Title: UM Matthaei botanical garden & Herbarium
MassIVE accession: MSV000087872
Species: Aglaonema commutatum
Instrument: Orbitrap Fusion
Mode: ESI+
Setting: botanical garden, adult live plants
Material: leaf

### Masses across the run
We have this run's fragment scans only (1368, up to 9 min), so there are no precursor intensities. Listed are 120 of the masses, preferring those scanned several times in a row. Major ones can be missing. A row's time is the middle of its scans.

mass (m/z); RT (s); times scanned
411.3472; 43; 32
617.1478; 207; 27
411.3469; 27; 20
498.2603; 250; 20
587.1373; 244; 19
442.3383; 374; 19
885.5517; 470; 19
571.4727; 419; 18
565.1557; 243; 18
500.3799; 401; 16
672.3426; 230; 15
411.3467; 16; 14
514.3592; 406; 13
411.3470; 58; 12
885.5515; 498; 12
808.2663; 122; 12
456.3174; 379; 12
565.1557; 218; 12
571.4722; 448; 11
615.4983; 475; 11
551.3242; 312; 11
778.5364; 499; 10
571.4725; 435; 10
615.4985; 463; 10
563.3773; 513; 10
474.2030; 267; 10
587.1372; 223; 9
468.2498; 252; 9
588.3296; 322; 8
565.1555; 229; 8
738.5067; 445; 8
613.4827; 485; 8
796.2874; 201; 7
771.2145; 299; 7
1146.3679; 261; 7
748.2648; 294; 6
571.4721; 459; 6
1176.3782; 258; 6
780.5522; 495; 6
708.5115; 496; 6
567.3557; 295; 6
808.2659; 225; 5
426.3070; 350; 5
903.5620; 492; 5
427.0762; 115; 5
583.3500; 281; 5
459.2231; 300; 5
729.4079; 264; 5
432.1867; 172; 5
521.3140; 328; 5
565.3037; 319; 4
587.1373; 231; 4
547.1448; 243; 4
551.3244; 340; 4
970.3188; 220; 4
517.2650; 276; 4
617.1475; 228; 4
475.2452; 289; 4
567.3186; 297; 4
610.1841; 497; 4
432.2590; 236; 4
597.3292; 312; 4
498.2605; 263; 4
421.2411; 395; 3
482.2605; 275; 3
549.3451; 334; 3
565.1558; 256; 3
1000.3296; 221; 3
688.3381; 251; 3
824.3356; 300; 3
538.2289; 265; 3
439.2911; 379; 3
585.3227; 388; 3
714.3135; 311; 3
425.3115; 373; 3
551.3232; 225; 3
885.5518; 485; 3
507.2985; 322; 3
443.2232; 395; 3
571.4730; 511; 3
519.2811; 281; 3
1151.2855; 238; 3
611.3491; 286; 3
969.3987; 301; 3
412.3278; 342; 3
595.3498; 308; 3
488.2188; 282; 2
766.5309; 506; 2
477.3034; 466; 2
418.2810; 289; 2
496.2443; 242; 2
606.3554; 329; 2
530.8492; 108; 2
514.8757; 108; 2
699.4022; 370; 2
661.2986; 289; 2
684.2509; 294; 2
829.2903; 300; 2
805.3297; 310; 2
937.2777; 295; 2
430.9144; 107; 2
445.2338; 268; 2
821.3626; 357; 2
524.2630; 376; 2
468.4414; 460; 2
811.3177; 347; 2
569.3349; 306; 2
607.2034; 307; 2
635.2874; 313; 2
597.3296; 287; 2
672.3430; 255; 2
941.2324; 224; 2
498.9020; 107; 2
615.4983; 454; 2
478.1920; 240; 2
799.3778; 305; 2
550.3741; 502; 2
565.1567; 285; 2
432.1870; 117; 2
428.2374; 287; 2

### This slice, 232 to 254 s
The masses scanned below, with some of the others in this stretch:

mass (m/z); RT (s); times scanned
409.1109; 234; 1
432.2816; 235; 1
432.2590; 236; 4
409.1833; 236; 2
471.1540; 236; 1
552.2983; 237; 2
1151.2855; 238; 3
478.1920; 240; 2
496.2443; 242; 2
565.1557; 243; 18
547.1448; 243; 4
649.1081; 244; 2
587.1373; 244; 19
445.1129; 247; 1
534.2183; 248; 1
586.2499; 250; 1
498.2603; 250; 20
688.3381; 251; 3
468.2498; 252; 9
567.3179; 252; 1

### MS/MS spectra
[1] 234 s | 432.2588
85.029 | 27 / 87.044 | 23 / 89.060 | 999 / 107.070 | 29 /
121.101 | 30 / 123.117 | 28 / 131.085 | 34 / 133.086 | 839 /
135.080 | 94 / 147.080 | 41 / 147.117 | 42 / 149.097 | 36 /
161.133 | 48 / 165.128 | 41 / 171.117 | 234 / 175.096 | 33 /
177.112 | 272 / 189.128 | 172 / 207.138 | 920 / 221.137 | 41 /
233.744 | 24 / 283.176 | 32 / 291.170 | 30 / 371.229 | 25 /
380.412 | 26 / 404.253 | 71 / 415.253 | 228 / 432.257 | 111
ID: Ion C21H38NO8+, likely [M+NH4]+ of C21H34O8; structure open. A better scan would help confirm this.
Assigned peaks:
- m/z 89.060 C4H9O2+
- m/z 133.086 C6H13O3+
- m/z 135.080 C9H11O+
- m/z 147.080 C10H11O+
- m/z 147.117 C11H15+
- m/z 161.133 C12H17+
- m/z 165.128 C11H17O+
- m/z 171.117 C13H15+
- m/z 177.112 C8H17O4+
- m/z 189.128 C13H17O+
- m/z 207.138 C13H19O2+
- m/z 432.257 C21H38NO8+ (precursor)

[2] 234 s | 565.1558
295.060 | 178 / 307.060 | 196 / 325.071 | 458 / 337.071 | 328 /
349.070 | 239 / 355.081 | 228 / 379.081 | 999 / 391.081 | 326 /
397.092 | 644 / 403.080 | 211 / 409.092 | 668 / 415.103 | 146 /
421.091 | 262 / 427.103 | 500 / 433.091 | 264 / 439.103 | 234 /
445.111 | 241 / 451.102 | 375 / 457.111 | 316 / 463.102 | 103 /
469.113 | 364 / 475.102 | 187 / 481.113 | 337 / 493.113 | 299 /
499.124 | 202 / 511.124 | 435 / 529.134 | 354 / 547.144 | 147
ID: The ion is C26H29O14+. Likely class: Flavonoids.
Assigned peaks:
- m/z 295.060 C17H11O5+
- m/z 307.060 C18H11O5+
- m/z 325.071 C18H13O6+
- m/z 337.071 C19H13O6+
- m/z 355.081 C19H15O7+
- m/z 397.092 C21H17O8+ (loss of C5H12O6)
- m/z 403.080 C23H15O7+
- m/z 415.103 C21H19O9+ (loss of C5H10O5)
- m/z 421.091 C23H17O8+
- m/z 427.103 C22H19O9+ (loss of C4H10O5)
- m/z 433.091 C24H17O8+
- m/z 439.103 C23H19O9+
- m/z 451.102 C24H19O9+
- m/z 457.111 C23H21O10+ (loss of C3H8O4)
- m/z 463.102 C25H19O9+
- m/z 469.113 C24H21O10+
- m/z 475.102 C26H19O9+
- m/z 481.113 C25H21O10+
- m/z 493.113 C26H21O10+
- m/z 499.124 C25H23O11+
- m/z 511.124 C26H23O11+ (loss of 3 H2O)
- m/z 529.134 C26H25O12+ (loss of 2 H2O)
- m/z 547.144 C26H27O13+ (loss of H2O)

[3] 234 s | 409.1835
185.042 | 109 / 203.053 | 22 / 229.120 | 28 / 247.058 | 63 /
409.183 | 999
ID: Ion formula probably C19H30NaO8+.
Assigned peaks:
- m/z 185.042 C6H10NaO5+
- m/z 203.053 C6H12NaO6+
- m/z 229.120 C13H18NaO2+ (loss of C6H12O6)
- m/z 247.058 C11H12NaO5+ (loss of C8H18O3)
- m/z 409.183 C19H30NaO8+ (precursor)

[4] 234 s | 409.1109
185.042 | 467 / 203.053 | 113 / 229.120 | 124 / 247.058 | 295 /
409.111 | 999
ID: [M+Na]+ of C17H22O10; a weak lead is Sinapoylhexoside, COc1cc(C=CC(=O)OC2OC(CO)C(O)C(O)C2O)cc(OC)c1O or something close to it.
Assigned peaks:
- m/z 185.042 C6H10NaO5+
- m/z 203.053 C6H12NaO6+
- m/z 229.120 C13H18NaO2+ (loss of C4H4O8)
- m/z 247.058 C11H12NaO5+ (loss of C6H10O5)
- m/z 409.111 C17H22NaO10+ (precursor)
Chance of each structure for C17H22O10 [M+Na]+:
- 0.12 Sinapoylhexoside, COc1cc(C=CC(=O)OC2OC(CO)C(O)C(O)C2O)cc(OC)c1O
- 0.07 Sinapic acid O-glucoside, COc1cc(C=CC(=O)O)cc(OC)c1OC1OC(CO)C(O)C(O)C1O
- 0.81 none of these

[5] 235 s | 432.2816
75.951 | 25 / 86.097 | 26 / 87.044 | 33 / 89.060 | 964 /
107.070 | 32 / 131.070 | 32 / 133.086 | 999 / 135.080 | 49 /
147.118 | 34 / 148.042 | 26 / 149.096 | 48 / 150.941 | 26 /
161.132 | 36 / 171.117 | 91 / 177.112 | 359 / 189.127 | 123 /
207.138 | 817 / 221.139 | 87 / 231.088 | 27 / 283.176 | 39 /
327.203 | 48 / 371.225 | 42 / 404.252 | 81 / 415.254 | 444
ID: [M+NH4]+ of C18H38O10, probably Nonaethylene glycol, OCCOCCOCCOCCOCCOCCOCCOCCOCCO. Likely class: Organooxygen compounds.
Assigned peaks:
- m/z 89.060 C4H9O2+ (piece *CCOCCO)
- m/z 133.086 C6H13O3+ (piece *CCOCCOCCO)
- m/z 135.080 C9H11O+
- m/z 149.096 C10H13O+
- m/z 171.117 C13H15+
- m/z 177.112 C8H17O4+ (piece *CCOCCOCCOCCO)
- m/z 189.127 C13H17O+
- m/z 207.138 C13H19O2+
- m/z 221.139 C10H21O5+ (piece *CCOCCOCCOCCOCCO)
- m/z 327.203 C14H31O8+ (piece *OCCOCCOCCOCCOCCOCCOCCO)
- m/z 415.254 C18H39O10+ (loss of NH3)
Chance of each structure for C18H38O10 [M+NH4]+:
- 0.84 Nonaethylene glycol, OCCOCCOCCOCCOCCOCCOCCOCCOCCO
- 0.16 none of these

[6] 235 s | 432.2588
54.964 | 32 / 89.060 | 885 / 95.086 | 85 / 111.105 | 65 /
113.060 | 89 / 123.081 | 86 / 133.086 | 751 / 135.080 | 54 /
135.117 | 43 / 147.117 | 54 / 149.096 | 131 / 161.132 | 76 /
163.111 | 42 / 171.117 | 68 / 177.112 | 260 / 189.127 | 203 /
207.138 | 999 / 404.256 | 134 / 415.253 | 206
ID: Ion C21H38NO8+, likely [M+NH4]+ of C21H34O8; structure open. A better scan would help confirm this.
Assigned peaks:
- m/z 89.060 C4H9O2+
- m/z 95.086 C7H11+
- m/z 113.060 C6H9O2+
- m/z 123.081 C8H11O+
- m/z 133.086 C6H13O3+
- m/z 135.080 C9H11O+
- m/z 135.117 C10H15+
- m/z 147.117 C11H15+
- m/z 149.096 C10H13O+
- m/z 161.132 C12H17+
- m/z 163.111 C11H15O+
- m/z 171.117 C13H15+
- m/z 177.112 C8H17O4+
- m/z 189.127 C13H17O+
- m/z 207.138 C13H19O2+

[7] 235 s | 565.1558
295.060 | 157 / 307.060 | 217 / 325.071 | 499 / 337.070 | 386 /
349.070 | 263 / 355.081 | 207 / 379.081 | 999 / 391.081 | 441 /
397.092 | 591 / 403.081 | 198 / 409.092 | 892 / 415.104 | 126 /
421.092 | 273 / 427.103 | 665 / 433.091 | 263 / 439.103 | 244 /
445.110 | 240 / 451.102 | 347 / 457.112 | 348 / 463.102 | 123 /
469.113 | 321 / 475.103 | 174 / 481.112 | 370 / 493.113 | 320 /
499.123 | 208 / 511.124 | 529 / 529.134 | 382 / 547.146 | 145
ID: The ion is C26H29O14+. Likely class: Flavonoids.
Assigned peaks:
- m/z 295.060 C17H11O5+
- m/z 307.060 C18H11O5+
- m/z 325.071 C18H13O6+
- m/z 337.070 C19H13O6+
- m/z 355.081 C19H15O7+
- m/z 397.092 C21H17O8+ (loss of C5H12O6)
- m/z 403.081 C23H15O7+
- m/z 415.104 C21H19O9+ (loss of C5H10O5)
- m/z 421.092 C23H17O8+
- m/z 427.103 C22H19O9+ (loss of C4H10O5)
- m/z 433.091 C24H17O8+
- m/z 439.103 C23H19O9+
- m/z 451.102 C24H19O9+
- m/z 457.112 C23H21O10+ (loss of C3H8O4)
- m/z 463.102 C25H19O9+
- m/z 469.113 C24H21O10+
- m/z 475.103 C26H19O9+
- m/z 481.112 C25H21O10+
- m/z 493.113 C26H21O10+
- m/z 499.123 C25H23O11+
- m/z 511.124 C26H23O11+ (loss of 3 H2O)
- m/z 529.134 C26H25O12+ (loss of 2 H2O)
- m/z 547.146 C26H27O13+ (loss of H2O)

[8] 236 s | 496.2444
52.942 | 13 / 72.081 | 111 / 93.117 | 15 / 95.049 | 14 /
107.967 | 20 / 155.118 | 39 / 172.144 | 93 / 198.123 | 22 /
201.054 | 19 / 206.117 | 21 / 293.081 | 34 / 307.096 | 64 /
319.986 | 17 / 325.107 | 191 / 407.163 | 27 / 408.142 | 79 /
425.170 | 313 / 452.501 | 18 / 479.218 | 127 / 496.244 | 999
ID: Ion C27H34N3O6+, likely [M+H]+ of C27H33N3O6; structure open.
Assigned peaks:
- m/z 72.081 C4H10N+
- m/z 95.049 C6H7O+
- m/z 155.118 C8H15N2O+
- m/z 172.144 C8H18N3O+
- m/z 198.123 C9H16N3O2+
- m/z 201.054 C12H9O3+
- m/z 206.117 C12H16NO2+
- m/z 293.081 C18H13O4+
- m/z 307.096 C19H15O4+ (loss of C8H19N3O2)
- m/z 325.107 C19H17O5+ (loss of C8H17N3O)
- m/z 408.142 C23H22NO6+ (loss of C4H12N2)
- m/z 425.170 C23H25N2O6+ (loss of C4H9N)
- m/z 479.218 C27H31N2O6+ (loss of NH3)
- m/z 496.244 C27H34N3O6+ (precursor)
Chance of each structure for C27H33N3O6 [M+H]+:
- 0.19 COc1ccc2cc1Oc1cc(cc(OC)c1O)C=CC(=O)NCCCCNCCCNC(=O)C=C2
- 0.17 COc1cc2cc(OC)c1C=CC(=O)NCCCCNCCCNC(=O)C=Cc1ccc(O)c(c1)O2
- 0.09 COc1c2ccc(c1OC)Oc1cc(ccc1O)C=CC(=O)NCCCNCCCCNC(=O)C=C2
- 0.55 none of these

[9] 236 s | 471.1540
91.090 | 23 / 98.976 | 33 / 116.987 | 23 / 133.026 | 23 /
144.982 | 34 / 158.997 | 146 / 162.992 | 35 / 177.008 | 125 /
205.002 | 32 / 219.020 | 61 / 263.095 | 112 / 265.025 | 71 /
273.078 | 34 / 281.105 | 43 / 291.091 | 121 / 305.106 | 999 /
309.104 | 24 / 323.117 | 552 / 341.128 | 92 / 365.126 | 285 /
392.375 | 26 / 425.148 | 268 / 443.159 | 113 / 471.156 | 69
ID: Likely iron adduct ion: FeC18H31N4O7+.

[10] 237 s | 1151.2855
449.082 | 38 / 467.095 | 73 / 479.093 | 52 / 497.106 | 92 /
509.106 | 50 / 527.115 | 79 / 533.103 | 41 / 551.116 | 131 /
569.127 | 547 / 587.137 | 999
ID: The ion is C52H56NaO28+. Much of the strong signal is not assigned to this ion.

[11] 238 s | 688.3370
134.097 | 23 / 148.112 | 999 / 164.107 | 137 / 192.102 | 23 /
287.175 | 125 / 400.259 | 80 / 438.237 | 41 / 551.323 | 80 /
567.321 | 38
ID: Small ions: 164.107 C10H14NO+, 148.112 C10H14N+. Formula: undetermined. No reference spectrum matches.

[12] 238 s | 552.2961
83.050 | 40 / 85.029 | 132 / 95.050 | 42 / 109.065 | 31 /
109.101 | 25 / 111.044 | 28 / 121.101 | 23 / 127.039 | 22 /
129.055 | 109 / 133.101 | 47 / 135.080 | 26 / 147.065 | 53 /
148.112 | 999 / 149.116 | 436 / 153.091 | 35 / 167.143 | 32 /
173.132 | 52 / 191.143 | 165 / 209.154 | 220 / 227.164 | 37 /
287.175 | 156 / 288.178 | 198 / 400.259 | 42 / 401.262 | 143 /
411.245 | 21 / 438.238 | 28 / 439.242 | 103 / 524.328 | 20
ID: Small ions: 173.132 C13H17+, 148.112 C10H14N+, 85.029 C4H5O2+. Formula: undetermined. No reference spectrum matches.

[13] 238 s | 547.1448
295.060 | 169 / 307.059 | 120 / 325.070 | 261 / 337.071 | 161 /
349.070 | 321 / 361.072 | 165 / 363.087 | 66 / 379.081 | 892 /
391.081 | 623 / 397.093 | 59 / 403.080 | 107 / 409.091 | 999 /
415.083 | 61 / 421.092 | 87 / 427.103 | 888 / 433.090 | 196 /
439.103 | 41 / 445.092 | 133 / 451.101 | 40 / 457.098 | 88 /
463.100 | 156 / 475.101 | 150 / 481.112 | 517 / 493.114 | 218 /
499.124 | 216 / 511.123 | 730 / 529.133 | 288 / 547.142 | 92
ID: The ion is C26H27O13+. Likely class: Flavonoids.
Assigned peaks:
- m/z 295.060 C17H11O5+
- m/z 307.059 C18H11O5+
- m/z 325.070 C18H13O6+
- m/z 337.071 C19H13O6+
- m/z 349.070 C20H13O6+ (loss of C6H14O7)
- m/z 363.087 C21H15O6+ (loss of C5H12O7)
- m/z 379.081 C21H15O7+ (loss of C5H12O6)
- m/z 397.093 C21H17O8+ (loss of C5H10O5)
- m/z 403.080 C23H15O7+
- m/z 409.091 C22H17O8+ (loss of C4H10O5)
- m/z 415.083 C24H15O7+
- m/z 421.092 C23H17O8+
- m/z 427.103 C22H19O9+ (loss of C4H8O4)
- m/z 433.090 C24H17O8+
- m/z 439.103 C23H19O9+ (loss of C3H8O4)
- m/z 445.092 C25H17O8+
- m/z 451.101 C24H19O9+
- m/z 457.098 C19H21O13+ (loss of C7H6)
- m/z 463.100 C25H19O9+
- m/z 475.101 C26H19O9+
- m/z 481.112 C25H21O10+
- m/z 493.114 C26H21O10+ (loss of 3 H2O)
- m/z 499.124 C25H23O11+ (loss of CH4O2)
- m/z 511.123 C26H23O11+ (loss of 2 H2O)
- m/z 529.133 C26H25O12+ (loss of H2O)
- m/z 547.142 C26H27O13+ (precursor)

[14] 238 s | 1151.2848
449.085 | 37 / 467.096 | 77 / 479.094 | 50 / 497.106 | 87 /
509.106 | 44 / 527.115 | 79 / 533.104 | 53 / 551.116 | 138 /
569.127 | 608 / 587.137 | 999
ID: The ion is C52H56NaO28+. Much of the strong signal is not assigned to this ion.

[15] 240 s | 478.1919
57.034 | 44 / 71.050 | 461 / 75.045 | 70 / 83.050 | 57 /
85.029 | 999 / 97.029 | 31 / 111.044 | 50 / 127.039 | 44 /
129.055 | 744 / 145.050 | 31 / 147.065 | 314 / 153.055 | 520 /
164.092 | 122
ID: [M+NH4]+ of C20H28O12; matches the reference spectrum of COC(=O)c1ccccc1OC1OC(CO)C(O)C(O)C1OC1OC(C)C(O)C(O)C1O. Isomers are not excluded. Compound class: Organic oxygen compounds > Organooxygen compounds.
Assigned peaks:
- m/z 57.034 C3H5O+
- m/z 71.050 C4H7O+
- m/z 75.045 C3H7O2+
- m/z 83.050 C5H7O+
- m/z 85.029 C4H5O2+
- m/z 97.029 C5H5O2+
- m/z 111.044 C6H7O2+
- m/z 127.039 C6H7O3+
- m/z 129.055 C6H9O3+
- m/z 145.050 C6H9O4+
- m/z 147.065 C6H11O4+
- m/z 153.055 C8H9O3+
- m/z 164.092 C6H14NO4+

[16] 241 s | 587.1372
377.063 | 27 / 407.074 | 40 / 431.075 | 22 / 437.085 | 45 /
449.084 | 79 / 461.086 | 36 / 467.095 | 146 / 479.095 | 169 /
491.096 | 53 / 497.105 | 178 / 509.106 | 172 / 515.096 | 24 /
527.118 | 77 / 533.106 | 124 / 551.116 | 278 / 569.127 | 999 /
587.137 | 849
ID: Level 3: C26H28O14 | [M+Na]+ | Schaftoside or isomer | C1(CO)OC(c2c(O)c(C3OCC(O)C(O)C3O)c3oc(-c4ccc(O)cc4)cc(=O)c3c2O)C(O)C(O)C1O Alternative with the same formula: Isoschaftoside (O=c1cc(-c2ccc(O)cc2)oc2c(C3OC(CO)C(O)C(O)C3O)c(O)c(C3OCC(O)C(O)C3O)c(O)c12). (Flavonoids).
Assigned peaks:
- m/z 377.063 C19H14NaO7+
- m/z 407.074 C20H16NaO8+ (loss of C6H12O6)
- m/z 431.075 C24H15O8+
- m/z 449.084 C22H18NaO9+ (loss of C4H10O5)
- m/z 467.095 C22H20NaO10+ (loss of C4H8O4)
- m/z 569.127 C26H26NaO13+ (loss of H2O)
- m/z 587.137 C26H28NaO14+ (precursor)

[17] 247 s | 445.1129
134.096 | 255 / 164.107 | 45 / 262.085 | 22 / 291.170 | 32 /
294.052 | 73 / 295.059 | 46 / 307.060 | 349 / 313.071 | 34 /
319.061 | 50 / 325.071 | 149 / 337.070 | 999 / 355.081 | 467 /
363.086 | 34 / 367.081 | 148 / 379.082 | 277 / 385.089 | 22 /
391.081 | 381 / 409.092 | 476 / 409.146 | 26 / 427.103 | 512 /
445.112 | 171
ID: The ion is C22H21O10+.
Assigned peaks:
- m/z 295.059 C17H11O5+ (loss of C5H10O5)
- m/z 307.060 C18H11O5+ (loss of C4H10O5)
- m/z 319.061 C19H11O5+
- m/z 325.071 C18H13O6+ (loss of C4H8O4)
- m/z 337.070 C19H13O6+ (loss of C3H8O4)
- m/z 355.081 C19H15O7+ (loss of C3H6O3)
- m/z 367.081 C20H15O7+ (loss of C2H6O3)
- m/z 379.082 C21H15O7+
- m/z 391.081 C22H15O7+ (loss of 3 H2O)
- m/z 409.092 C22H17O8+ (loss of 2 H2O)
- m/z 427.103 C22H19O9+ (loss of H2O)
- m/z 445.112 C22H21O10+ (precursor)

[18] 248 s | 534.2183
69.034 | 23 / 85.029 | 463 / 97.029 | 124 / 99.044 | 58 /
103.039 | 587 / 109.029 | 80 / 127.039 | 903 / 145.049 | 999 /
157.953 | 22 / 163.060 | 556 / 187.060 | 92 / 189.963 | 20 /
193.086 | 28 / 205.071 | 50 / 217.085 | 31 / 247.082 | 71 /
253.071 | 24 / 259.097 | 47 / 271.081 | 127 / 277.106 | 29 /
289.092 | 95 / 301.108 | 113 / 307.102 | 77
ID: Ion C23H36NO13+, likely [M+NH4]+ of C23H32O13; structure open.
Assigned peaks:
- m/z 85.029 C4H5O2+
- m/z 97.029 C5H5O2+
- m/z 99.044 C5H7O2+
- m/z 103.039 C4H7O3+
- m/z 109.029 C6H5O2+
- m/z 127.039 C6H7O3+
- m/z 145.049 C6H9O4+
- m/z 163.060 C6H11O5+
- m/z 187.060 C8H11O5+
- m/z 205.071 C8H13O6+
- m/z 247.082 C10H15O7+
- m/z 259.097 C15H15O4+
- m/z 271.081 C12H15O7+
- m/z 289.092 C12H17O8+
- m/z 307.102 C12H19O9+
Chance of each structure for C23H32O13 [M+NH4]+:
- 0.21 COc1cc(C=CCO)cc(OC)c1OC1OC(COC(=O)CC(C)(O)CC(=O)O)C(O)C(O)C1O
- 0.79 none of these

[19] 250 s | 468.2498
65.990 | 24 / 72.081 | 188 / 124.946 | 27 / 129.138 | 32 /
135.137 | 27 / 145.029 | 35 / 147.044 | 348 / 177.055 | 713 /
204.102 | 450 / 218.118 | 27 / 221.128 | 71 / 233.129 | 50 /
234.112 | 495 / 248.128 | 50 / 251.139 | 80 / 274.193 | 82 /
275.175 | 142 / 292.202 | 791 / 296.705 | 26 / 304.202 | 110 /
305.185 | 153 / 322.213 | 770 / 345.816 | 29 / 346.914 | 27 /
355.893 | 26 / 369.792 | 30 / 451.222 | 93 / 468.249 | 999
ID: The ion is C26H34N3O5+.
Assigned peaks:
- m/z 72.081 C4H10N+
- m/z 129.138 C7H17N2+
- m/z 145.029 C9H5O2+
- m/z 147.044 C9H7O2+
- m/z 177.055 C10H9O3+
- m/z 204.102 C12H14NO2+
- m/z 221.128 C12H17N2O2+
- m/z 233.129 C13H17N2O2+
- m/z 234.112 C13H16NO3+
- m/z 248.128 C14H18NO3+
- m/z 251.139 C13H19N2O3+
- m/z 274.193 C16H24N3O+ (loss of C10H10O4)
- m/z 275.175 C16H23N2O2+ (loss of C10H11NO3)
- m/z 292.202 C16H26N3O2+ (loss of C10H8O3)
- m/z 304.202 C17H26N3O2+ (loss of C9H8O3)
- m/z 305.185 C17H25N2O3+ (loss of C9H9NO2)
- m/z 322.213 C17H28N3O3+ (loss of C9H6O2)
- m/z 451.222 C26H31N2O5+ (loss of NH3)
- m/z 468.249 C26H34N3O5+ (precursor)

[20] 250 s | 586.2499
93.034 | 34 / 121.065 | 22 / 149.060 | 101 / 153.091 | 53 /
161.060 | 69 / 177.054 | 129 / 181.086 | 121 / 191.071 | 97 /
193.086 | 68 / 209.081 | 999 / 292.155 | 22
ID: [M+NH4]+ of C27H36O13; a weak lead is Citrusin B, COc1cc(C(O)C(CO)Oc2c(OC)cc(C=CCO)cc2OC)ccc1OC1OC(CO)C(O)C(O)C1O or something close to it.
Assigned peaks:
- m/z 149.060 C9H9O2+
- m/z 153.091 C9H13O2+
- m/z 161.060 C10H9O2+
- m/z 177.054 C10H9O3+
- m/z 181.086 C10H13O3+
- m/z 191.071 C11H11O3+
- m/z 193.086 C11H13O3+
- m/z 209.081 C11H13O4+
Chance of each structure for C27H36O13 [M+NH4]+:
- 0.30 Citrusin B, COc1cc(C(O)C(CO)Oc2c(OC)cc(C=CCO)cc2OC)ccc1OC1OC(CO)C(O)C(O)C1O
- 0.11 Guaiacylglycerol beta-sinapyl ether 7-O-glucoside, COc1cc(C(OC2OC(CO)C(O)C(O)C2O)C(CO)Oc2c(OC)cc(C=CCO)cc2OC)ccc1O
- 0.03 COc1cc(C(O)C(CO)Oc2c(OC)cc(C=CCOC3OC(CO)C(O)C(O)C3O)cc2OC)ccc1O
- 0.56 none of these

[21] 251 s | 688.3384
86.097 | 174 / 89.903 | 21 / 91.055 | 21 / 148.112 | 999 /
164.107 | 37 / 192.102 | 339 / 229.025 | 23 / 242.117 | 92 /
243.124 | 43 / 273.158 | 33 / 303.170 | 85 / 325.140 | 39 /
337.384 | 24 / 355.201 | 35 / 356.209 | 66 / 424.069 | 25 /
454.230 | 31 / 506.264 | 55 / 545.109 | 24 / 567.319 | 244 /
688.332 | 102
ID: Small ions: 148.112 C10H14N+, 86.097 C5H12N+. Often a marker: 86.097 (leucine or isoleucine immonium); isomers are possible. Formula: undetermined. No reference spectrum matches.

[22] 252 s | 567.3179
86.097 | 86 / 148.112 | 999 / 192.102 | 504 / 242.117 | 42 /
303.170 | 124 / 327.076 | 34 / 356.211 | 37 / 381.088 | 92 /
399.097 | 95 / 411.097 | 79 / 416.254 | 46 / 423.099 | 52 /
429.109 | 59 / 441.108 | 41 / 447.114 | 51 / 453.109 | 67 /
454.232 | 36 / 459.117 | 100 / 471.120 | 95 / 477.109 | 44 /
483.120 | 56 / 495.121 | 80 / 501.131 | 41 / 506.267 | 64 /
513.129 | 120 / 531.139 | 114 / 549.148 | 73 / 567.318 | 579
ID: Small ions: 148.112 C10H14N+, 86.097 C5H12N+. Formula: undetermined. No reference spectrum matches.

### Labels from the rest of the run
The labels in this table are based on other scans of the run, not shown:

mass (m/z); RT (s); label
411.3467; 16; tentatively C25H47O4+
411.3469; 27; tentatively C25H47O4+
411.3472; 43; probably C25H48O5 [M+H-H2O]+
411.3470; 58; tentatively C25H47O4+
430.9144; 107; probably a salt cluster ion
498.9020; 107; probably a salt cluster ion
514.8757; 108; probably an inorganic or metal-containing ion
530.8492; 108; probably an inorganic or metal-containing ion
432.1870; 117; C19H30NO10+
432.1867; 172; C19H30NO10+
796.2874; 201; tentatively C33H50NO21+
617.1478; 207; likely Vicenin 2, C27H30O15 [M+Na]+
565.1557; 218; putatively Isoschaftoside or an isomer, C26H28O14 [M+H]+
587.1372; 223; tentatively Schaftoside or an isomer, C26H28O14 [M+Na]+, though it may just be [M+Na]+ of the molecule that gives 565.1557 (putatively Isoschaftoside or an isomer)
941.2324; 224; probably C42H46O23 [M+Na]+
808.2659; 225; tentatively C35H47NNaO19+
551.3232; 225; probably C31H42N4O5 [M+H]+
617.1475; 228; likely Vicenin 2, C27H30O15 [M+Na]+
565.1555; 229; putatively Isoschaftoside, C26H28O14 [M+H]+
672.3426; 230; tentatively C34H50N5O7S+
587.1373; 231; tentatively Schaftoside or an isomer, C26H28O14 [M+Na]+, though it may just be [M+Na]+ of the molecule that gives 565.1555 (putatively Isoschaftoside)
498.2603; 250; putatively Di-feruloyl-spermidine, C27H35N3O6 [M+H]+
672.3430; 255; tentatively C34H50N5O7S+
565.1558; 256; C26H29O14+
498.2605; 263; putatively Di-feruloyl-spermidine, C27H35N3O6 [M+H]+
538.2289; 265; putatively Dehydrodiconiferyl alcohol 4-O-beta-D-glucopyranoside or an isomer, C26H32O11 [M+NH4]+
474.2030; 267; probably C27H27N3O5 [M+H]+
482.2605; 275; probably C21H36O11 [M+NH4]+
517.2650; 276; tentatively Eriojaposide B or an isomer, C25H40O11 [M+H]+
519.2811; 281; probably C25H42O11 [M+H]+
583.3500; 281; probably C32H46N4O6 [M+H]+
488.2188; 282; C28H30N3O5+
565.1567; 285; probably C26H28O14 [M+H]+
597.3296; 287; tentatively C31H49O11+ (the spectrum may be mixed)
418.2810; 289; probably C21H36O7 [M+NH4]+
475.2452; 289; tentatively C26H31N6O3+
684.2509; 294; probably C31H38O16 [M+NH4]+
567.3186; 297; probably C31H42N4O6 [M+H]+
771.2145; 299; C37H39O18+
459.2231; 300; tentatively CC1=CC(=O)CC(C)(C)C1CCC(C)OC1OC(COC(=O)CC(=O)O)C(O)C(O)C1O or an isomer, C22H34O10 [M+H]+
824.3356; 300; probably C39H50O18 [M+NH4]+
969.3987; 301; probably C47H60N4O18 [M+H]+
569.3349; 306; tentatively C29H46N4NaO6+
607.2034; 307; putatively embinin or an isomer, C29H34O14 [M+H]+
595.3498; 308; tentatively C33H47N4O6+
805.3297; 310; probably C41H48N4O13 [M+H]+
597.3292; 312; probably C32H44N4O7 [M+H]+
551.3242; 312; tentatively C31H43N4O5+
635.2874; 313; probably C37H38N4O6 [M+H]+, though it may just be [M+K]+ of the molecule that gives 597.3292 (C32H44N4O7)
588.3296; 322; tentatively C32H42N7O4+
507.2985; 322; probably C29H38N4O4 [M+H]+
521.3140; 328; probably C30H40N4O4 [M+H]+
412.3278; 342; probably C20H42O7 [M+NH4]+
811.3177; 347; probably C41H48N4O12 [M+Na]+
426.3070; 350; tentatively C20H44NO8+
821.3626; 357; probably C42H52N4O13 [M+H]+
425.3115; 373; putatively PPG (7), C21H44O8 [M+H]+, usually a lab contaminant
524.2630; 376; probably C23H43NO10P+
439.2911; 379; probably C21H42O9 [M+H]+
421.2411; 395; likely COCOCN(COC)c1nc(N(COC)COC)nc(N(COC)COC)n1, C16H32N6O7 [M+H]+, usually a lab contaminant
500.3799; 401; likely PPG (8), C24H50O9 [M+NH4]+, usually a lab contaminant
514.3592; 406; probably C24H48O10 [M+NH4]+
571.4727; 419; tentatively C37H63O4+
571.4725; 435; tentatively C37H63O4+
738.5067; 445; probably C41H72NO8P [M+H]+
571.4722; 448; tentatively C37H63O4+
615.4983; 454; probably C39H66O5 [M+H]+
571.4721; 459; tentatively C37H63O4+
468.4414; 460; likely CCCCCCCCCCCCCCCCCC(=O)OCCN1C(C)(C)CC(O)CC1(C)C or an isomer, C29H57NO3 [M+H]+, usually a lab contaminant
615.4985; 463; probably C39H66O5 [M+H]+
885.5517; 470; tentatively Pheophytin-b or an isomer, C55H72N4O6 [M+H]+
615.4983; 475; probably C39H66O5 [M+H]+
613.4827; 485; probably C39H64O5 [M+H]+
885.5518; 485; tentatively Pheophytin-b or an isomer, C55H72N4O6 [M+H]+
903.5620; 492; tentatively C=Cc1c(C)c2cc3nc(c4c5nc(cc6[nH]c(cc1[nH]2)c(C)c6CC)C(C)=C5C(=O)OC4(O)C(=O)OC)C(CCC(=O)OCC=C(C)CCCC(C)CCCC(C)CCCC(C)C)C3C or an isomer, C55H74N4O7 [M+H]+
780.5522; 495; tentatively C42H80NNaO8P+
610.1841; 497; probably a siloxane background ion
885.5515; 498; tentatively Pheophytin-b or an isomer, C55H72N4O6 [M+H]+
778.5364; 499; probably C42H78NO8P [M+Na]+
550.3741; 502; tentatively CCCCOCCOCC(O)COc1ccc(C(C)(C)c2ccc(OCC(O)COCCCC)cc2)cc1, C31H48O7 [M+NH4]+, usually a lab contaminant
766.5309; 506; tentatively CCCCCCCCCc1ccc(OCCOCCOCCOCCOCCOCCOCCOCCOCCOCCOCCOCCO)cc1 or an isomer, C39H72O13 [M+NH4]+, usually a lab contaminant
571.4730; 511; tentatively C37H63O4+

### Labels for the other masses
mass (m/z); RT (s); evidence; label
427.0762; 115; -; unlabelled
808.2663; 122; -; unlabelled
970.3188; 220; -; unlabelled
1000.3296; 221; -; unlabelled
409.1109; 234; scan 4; tentatively Sinapoylhexoside or an isomer, C17H22O10 [M+Na]+
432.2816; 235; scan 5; likely Nonaethylene glycol, C18H38O10 [M+NH4]+, usually a lab contaminant
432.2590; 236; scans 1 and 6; probably C21H34O8 [M+NH4]+
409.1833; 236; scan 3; tentatively C19H30NaO8+
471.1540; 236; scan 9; probably an iron adduct ion
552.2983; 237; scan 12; unlabelled
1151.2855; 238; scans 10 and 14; probably C52H56NaO28+ (the spectrum may be mixed)
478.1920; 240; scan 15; putatively COC(=O)c1ccccc1OC1OC(CO)C(O)C(O)C1OC1OC(C)C(O)C(O)C1O or an isomer, C20H28O12 [M+NH4]+
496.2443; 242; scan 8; probably C27H33N3O6 [M+H]+
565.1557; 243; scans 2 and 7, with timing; probably [M+H]+ of the molecule that gives 587.1373 (tentatively Schaftoside or an isomer)
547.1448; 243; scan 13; C26H27O13+
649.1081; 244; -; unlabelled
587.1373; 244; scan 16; tentatively Schaftoside or an isomer, C26H28O14 [M+Na]+
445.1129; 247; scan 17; C22H21O10+
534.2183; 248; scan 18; probably C23H32O13 [M+NH4]+
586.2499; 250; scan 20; tentatively Citrusin B or an isomer, C27H36O13 [M+NH4]+
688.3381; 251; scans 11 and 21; unlabelled
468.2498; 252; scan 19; C26H34N3O5+
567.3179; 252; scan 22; unlabelled
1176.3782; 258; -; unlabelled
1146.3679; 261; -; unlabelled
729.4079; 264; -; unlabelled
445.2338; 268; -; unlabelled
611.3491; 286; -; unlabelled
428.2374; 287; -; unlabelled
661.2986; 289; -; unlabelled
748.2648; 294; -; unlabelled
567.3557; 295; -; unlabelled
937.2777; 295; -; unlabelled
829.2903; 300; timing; probably [M+Na]+ of the molecule that gives 824.3356 (C39H50O18)
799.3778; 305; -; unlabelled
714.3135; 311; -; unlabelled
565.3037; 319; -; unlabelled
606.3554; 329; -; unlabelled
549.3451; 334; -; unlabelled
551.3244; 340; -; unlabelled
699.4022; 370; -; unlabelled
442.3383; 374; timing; probably [M+NH4]+ of the molecule that gives 425.3115 (putatively PPG (7)), usually a lab contaminant
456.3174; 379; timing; probably [M+NH4]+ of the molecule that gives 439.2911 (C21H42O9)
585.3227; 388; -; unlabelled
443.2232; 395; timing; probably [M+Na]+ of the molecule that gives 421.2411 (likely COCOCN(COC)c1nc(N(COC)COC)nc(N(COC)COC)n1), usually a lab contaminant
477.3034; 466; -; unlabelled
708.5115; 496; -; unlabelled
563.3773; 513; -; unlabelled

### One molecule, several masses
- At 244 s, 2 masses probably come from one molecule, tentatively Schaftoside or an isomer (C26H28O14): 587.1373 [M+Na]+ and 565.1557 [M+H]+.
- At 300 s, 2 masses probably come from one molecule, C39H50O18: 824.3356 [M+NH4]+ and 829.2903 [M+Na]+.
- At 373 s, 2 masses probably come from one molecule, putatively PPG (7) (C21H44O8), usually a lab contaminant: 425.3115 [M+H]+ and 442.3383 [M+NH4]+.
- At 379 s, 2 masses probably come from one molecule, C21H42O9: 439.2911 [M+H]+ and 456.3174 [M+NH4]+.
- At 395 s, 2 masses probably come from one molecule, likely COCOCN(COC)c1nc(N(COC)COC)nc(N(COC)COC)n1 (C16H32N6O7), usually a lab contaminant: 421.2411 [M+H]+ and 443.2232 [M+Na]+.